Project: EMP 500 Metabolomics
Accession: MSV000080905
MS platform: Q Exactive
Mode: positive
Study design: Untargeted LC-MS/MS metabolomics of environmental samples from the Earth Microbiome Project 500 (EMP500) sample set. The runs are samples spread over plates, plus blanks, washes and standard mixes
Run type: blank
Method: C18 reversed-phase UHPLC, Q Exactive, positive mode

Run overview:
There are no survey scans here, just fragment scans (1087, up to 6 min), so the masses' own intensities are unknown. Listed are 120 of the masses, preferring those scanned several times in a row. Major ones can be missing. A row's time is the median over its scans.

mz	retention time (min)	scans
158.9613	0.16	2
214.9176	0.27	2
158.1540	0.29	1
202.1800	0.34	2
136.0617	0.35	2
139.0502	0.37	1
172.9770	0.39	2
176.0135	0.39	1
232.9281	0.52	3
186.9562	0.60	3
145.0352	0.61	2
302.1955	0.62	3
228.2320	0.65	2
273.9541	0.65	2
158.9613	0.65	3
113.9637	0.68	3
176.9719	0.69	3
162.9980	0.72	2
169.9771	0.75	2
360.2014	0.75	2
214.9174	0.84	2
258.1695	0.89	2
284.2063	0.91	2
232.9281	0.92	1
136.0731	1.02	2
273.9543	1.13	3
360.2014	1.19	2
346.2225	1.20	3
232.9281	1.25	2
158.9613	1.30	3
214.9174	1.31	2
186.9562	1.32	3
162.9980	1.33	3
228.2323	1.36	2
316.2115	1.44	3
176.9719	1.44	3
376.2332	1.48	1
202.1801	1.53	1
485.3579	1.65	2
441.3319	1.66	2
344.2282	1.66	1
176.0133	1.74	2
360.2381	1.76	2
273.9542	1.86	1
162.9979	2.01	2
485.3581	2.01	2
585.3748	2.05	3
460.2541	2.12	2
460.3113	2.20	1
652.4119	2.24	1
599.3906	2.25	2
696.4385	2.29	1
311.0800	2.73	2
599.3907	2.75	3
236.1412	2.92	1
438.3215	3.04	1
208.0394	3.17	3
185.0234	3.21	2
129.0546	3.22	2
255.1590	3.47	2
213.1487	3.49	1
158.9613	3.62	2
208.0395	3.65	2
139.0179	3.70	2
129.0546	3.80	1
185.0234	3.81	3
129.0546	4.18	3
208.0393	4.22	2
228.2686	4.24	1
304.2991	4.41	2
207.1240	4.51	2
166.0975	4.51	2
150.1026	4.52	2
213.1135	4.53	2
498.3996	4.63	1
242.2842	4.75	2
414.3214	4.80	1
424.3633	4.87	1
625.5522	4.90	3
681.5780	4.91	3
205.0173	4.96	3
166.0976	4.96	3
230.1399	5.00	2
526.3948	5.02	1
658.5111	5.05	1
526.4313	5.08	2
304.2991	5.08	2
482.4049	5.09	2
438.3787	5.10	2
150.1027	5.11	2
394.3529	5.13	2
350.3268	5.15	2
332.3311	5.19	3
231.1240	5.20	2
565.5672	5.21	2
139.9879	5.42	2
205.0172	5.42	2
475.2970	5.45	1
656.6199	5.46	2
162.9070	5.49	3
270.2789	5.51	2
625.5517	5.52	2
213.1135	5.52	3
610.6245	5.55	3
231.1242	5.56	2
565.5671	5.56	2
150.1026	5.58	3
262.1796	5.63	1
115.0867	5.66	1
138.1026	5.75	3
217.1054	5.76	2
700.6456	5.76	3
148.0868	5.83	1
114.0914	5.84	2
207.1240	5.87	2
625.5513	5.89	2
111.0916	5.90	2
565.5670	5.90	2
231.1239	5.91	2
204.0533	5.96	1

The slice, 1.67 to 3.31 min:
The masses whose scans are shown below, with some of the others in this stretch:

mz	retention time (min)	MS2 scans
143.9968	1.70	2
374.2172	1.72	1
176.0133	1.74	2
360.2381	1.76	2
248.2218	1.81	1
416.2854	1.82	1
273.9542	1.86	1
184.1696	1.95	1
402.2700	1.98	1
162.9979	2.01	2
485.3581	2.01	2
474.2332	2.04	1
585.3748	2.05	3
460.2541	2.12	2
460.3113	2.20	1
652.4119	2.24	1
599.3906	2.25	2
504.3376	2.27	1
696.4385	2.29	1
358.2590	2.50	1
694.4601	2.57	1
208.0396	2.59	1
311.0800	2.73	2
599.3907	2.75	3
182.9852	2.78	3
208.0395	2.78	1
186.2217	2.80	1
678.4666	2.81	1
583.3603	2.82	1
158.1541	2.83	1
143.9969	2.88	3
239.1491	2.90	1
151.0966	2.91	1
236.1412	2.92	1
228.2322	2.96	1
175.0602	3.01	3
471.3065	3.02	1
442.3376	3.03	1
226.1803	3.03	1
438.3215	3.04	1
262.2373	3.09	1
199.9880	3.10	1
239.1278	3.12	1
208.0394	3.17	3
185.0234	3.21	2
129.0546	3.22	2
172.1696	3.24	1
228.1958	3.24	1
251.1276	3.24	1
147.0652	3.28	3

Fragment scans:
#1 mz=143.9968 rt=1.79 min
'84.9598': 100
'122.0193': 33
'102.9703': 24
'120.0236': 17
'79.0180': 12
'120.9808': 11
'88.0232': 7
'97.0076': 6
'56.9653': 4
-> Reads as inorganic or metal-containing ion. A better scan would help confirm this. Estimated probability 0.78.

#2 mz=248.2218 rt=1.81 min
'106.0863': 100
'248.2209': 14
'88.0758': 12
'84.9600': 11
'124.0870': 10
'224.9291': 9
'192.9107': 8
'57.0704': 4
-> Ion C13H30NO3+, likely [M+H]+ of C13H29NO3; structure open. Estimated probability 0.82.
Assigned peaks: 248.2209 C13H30NO3+ precursor | 106.0863 C4H12NO2+ | 88.0758 C4H10NO+ | 57.0704 C4H9+

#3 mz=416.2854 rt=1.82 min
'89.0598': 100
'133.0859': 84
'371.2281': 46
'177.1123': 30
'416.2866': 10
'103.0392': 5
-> Ion C18H42NO9+, likely [M+NH4]+ of C18H38O9; structure open. Estimated probability 0.84.
Assigned peaks: 416.2866 C18H42NO9+ precursor | 371.2281 C16H35O9+ (loss of C2H7N) | 177.1123 C8H17O4+ | 133.0859 C6H13O3+ | 103.0392 C4H7O3+ | 89.0598 C4H9O2+
Candidates for C18H38O9 [M+NH4]+, with the chance of each: 3,6,9,12,15,18,21,24-octaoxahexacosan-1-ol, CCOCCOCCOCCOCCOCCOCCOCCOCCO 41% | none of these 59%

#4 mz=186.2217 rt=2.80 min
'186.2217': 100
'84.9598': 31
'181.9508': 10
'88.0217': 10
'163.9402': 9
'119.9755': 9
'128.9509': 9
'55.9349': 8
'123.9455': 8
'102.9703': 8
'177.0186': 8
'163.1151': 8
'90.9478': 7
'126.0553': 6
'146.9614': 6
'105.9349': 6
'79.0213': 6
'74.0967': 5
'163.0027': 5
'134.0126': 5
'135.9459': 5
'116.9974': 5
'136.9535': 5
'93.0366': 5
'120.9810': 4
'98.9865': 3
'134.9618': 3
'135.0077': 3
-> Best ion formula, uncertain: C12H28N+. The call may need more than this one scan.

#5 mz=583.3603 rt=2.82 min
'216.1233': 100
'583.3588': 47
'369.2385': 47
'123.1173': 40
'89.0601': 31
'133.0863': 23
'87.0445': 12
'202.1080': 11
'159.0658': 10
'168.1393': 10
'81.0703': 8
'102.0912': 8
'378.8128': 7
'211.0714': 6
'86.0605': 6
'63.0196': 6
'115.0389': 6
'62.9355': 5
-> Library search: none. Candidate ion formulas, none certain: C30H51N2O9+, score 0.15. Low-mass fragments fit 168.1393 C10H18NO+, 133.0863 C6H13O3+, 123.1173 C9H15+, 115.0389 C5H7O3+, 89.0601 C4H9O2+, 87.0445 C4H7O2+, 86.0605 C4H8NO+, 81.0703 C6H9+. Often a marker: 133.0863 (polyethylene glycol unit), 89.0601 (polyethylene glycol unit); isomers are possible.

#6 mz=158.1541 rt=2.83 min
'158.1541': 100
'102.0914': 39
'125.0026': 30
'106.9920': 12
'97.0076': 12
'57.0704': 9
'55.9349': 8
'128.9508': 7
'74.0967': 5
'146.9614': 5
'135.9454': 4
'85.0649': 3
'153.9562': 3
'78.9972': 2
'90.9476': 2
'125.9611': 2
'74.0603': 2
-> The ion is C9H20NO+.

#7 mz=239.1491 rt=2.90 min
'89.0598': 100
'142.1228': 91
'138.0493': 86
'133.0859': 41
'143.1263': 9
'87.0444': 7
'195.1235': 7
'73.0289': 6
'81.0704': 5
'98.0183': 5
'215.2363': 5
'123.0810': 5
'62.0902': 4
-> Tentatively pentaethylene glycol, OCCOCCOCCOCCOCCO (C10H22O6, [M+H]+).

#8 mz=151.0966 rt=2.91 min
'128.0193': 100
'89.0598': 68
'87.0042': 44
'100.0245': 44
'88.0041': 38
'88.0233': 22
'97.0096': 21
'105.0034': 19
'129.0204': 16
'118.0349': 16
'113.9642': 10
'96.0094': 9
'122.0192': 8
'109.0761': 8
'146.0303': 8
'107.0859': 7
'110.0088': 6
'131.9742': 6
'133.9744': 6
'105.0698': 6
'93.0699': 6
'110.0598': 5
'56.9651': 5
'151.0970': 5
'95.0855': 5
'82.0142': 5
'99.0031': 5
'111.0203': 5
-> The ion is C6H15O4+. Much of the strong signal is not assigned to this ion.

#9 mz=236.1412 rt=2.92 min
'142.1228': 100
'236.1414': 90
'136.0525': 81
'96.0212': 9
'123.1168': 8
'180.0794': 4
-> Best ion formula, uncertain: C11H23ClNO2+. A better scan would help confirm this. Estimated probability 0.71.
Assigned peaks: 236.1414 C11H23ClNO2+ precursor | 180.0794 C7H15ClNO2+ (loss of C4H8) | 142.1228 C8H16NO+ (loss of C3H7ClO) | 136.0525 C5H11ClNO+ | 123.1168 C9H15+ | 96.0212 C2H7ClNO+
Candidates for C11H22ClNO2 [M+H]+, with the chance of each: CC1(C)CC(O)CC(C)(C)N1OCCCl (in silico) 12% | none of these 88%

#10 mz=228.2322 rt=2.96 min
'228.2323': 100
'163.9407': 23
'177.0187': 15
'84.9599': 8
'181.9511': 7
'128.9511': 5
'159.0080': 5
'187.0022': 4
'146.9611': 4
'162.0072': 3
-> Best ion formula, uncertain: C14H30NO+. The call may need more than this one scan.

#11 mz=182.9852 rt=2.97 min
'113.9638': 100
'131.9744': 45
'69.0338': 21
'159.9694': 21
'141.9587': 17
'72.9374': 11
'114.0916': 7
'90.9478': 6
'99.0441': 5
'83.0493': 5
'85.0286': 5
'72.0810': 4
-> Reads as inorganic or metal-containing ion. Estimated probability 0.80.

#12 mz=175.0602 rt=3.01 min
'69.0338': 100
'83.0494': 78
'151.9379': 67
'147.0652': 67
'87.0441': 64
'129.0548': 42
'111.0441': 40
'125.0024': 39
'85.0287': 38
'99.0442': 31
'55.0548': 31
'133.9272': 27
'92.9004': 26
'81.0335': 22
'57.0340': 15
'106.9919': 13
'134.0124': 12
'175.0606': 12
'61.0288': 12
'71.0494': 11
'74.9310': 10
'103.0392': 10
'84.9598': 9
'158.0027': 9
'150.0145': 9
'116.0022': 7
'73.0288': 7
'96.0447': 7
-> Ion C7H11O5+, likely [M+H]+ of C7H10O5; structure open. Estimated probability 0.72.
Assigned peaks: 175.0606 C7H11O5+ precursor | 147.0652 C6H11O4+ (loss of CO) | 129.0548 C6H9O3+ (loss of CH2O2) | 111.0441 C6H7O2+ (loss of CH2O2 + H2O) | 103.0392 C4H7O3+ (loss of C3H4O2) | 99.0442 C5H7O2+ (loss of C2H4O3) | 87.0441 C4H7O2+ (loss of C3H4O3) | 85.0287 C4H5O2+ (loss of C3H6O3) | 83.0494 C5H7O+ (loss of C2H4O4) | 81.0335 C5H5O+ (loss of C2H6O4) | 73.0288 C3H5O2+ | 71.0494 C4H7O+ | 69.0338 C4H5O+ | 61.0288 C2H5O2+ | 57.0340 C3H5O+ | 55.0548 C4H7+
Candidates, with the chance of each: O=COC1COC2C(O)COC12 as [M+H]+ 41% | [2-(3,4-dihydroxyoxolan-2-yl)-2-hydroxyethyl] formate, O=COCC(O)C1OCC(O)C1O as [M+H-H2O]+ 6% | 3,5,10,11-tetraoxatricyclo[6.2.1.02,6]undecan-7-ol, OC1C2COC(O2)C2OCOC12 as [M+H]+ 6% | none of these 47%

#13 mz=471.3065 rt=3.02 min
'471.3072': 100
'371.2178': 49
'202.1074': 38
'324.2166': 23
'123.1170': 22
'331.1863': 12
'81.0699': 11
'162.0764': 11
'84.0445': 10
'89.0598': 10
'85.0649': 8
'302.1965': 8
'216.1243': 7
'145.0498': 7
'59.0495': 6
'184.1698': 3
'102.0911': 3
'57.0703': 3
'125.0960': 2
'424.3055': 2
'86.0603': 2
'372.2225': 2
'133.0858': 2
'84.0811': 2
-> Best ion formula, uncertain: C24H43N2O7+. Estimated probability 0.78.
Assigned peaks: 471.3072 C24H43N2O7+ precursor | 371.2178 C18H31N2O6+ | 331.1863 C15H27N2O6+ | 324.2166 C18H30NO4+ | 302.1965 C15H28NO5+ | 216.1243 C10H18NO4+ | 202.1074 C9H16NO4+ | 184.1698 C11H22NO+ | 162.0764 C6H12NO4+ | 145.0498 C6H9O4+ | 125.0960 C8H13O+ | 123.1170 C9H15+ | 102.0911 C5H12NO+ | 86.0603 C4H8NO+ | 85.0649 C5H9O+ | 84.0811 C5H10N+ | 84.0445 C4H6NO+ | 81.0699 C6H9+ | 59.0495 C3H7O+ | 57.0703 C4H9+

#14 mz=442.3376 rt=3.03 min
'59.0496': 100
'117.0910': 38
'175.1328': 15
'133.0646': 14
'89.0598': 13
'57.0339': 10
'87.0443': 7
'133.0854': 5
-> [M+NH4]+ of C21H44O8, probably PPG (7), CC(O)COC(C)COC(C)COC(C)COC(C)COC(C)COC(C)CO. Estimated probability 0.73.
Assigned peaks: 175.1328 C9H19O3+ | 133.0854 C6H13O3+ | 133.0646 C9H9O+ | 117.0910 C6H13O2+ | 89.0598 C4H9O2+ (piece *COC(C)CO) | 87.0443 C4H7O2+ | 59.0496 C3H7O+ | 57.0339 C3H5O+
Candidates for C21H44O8 [M+NH4]+, with the chance of each: PPG (7), CC(O)COC(C)COC(C)COC(C)COC(C)COC(C)COC(C)CO 73% | CC(O)COCC(C)OCC(C)OCC(C)OCC(C)OCC(C)OCC(C)O 3% | none of these 24%

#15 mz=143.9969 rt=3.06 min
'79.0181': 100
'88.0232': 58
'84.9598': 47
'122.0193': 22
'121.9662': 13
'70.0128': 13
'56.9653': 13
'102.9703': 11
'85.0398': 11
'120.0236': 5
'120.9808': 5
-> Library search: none. No formula scored well. Low-mass fragments fit 79.0181 C5H3O+.

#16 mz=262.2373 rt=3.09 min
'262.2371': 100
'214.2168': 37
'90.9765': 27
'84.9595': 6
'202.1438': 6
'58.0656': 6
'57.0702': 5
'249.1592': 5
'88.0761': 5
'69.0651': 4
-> Best ion formula, uncertain: C14H32NO3+. A better scan would help confirm this. Estimated probability 0.73.
Assigned peaks: 262.2371 C14H32NO3+ precursor | 214.2168 C13H28NO+ (loss of CH4O2) | 88.0761 C4H10NO+ | 58.0656 C3H8N+ | 57.0702 C4H9+

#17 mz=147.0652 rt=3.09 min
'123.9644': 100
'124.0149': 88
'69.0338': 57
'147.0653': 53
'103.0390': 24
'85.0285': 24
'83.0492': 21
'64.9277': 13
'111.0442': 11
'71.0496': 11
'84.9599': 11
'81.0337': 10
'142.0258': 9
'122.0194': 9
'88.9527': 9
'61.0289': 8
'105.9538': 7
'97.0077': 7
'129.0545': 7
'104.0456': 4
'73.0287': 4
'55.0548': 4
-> The ion is C6H11O4+.

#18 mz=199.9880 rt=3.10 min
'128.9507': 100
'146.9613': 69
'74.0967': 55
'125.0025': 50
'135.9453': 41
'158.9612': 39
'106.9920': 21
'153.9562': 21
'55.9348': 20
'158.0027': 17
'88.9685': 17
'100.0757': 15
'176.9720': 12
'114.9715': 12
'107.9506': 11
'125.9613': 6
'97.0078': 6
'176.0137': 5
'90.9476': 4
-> Reads as inorganic or metal-containing ion. Estimated probability 0.80.

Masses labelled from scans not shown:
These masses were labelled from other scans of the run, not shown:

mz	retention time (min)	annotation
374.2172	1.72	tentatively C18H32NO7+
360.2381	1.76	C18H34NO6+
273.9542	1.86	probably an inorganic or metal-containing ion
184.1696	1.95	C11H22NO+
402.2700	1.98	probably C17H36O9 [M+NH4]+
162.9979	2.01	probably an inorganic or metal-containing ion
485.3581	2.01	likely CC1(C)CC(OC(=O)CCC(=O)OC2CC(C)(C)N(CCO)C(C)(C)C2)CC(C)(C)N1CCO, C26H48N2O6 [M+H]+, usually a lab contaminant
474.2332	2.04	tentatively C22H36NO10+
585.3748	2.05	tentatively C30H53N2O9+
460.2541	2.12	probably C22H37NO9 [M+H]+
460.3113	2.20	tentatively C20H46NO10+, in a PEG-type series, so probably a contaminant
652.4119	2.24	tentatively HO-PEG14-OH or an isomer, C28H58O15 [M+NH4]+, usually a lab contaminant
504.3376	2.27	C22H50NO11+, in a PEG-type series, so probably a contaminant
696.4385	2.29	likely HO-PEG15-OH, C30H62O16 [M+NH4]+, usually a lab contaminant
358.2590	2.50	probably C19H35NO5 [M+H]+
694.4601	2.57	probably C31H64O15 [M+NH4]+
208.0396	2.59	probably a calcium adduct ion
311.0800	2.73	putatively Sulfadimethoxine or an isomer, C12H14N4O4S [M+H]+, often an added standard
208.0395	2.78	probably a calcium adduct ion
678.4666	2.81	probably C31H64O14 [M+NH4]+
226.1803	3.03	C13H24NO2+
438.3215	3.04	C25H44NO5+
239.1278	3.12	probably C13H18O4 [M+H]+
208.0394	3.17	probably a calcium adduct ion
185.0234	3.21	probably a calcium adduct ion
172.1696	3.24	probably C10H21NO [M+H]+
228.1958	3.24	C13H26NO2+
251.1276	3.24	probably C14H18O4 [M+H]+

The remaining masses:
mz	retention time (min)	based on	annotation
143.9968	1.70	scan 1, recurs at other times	probably an inorganic or metal-containing ion (perhaps background, or a peak's tail)
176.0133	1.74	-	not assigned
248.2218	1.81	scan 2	probably C13H29NO3 [M+H]+
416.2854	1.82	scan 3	probably C18H38O9 [M+NH4]+, in a PEG-type series, so probably a contaminant
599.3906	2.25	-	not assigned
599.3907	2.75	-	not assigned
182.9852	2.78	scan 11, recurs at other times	probably an inorganic or metal-containing ion (perhaps background, or a peak's tail)
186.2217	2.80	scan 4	tentatively C12H28N+
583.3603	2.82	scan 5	not assigned
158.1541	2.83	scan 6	probably C9H20NO+
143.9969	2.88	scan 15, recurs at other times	not assigned (perhaps background, or a peak's tail)
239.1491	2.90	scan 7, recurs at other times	tentatively pentaethylene glycol, C10H22O6 [M+H]+, usually a lab contaminant (perhaps background, or a peak's tail)
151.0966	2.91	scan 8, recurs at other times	probably C6H15O4+ (the spectrum may be mixed) (perhaps background, or a peak's tail)
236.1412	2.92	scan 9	tentatively C11H23ClNO2+
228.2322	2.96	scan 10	tentatively C14H30NO+
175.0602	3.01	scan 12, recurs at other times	probably C7H10O5 [M+H]+ (perhaps background, or a peak's tail)
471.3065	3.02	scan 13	tentatively C24H43N2O7+
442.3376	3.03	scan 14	likely PPG (7), C21H44O8 [M+NH4]+, usually a lab contaminant
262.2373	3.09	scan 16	tentatively C14H32NO3+
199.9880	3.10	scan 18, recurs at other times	probably an inorganic or metal-containing ion (perhaps background, or a peak's tail)
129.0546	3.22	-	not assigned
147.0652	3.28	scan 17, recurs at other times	probably C6H11O4+ (perhaps background, or a peak's tail)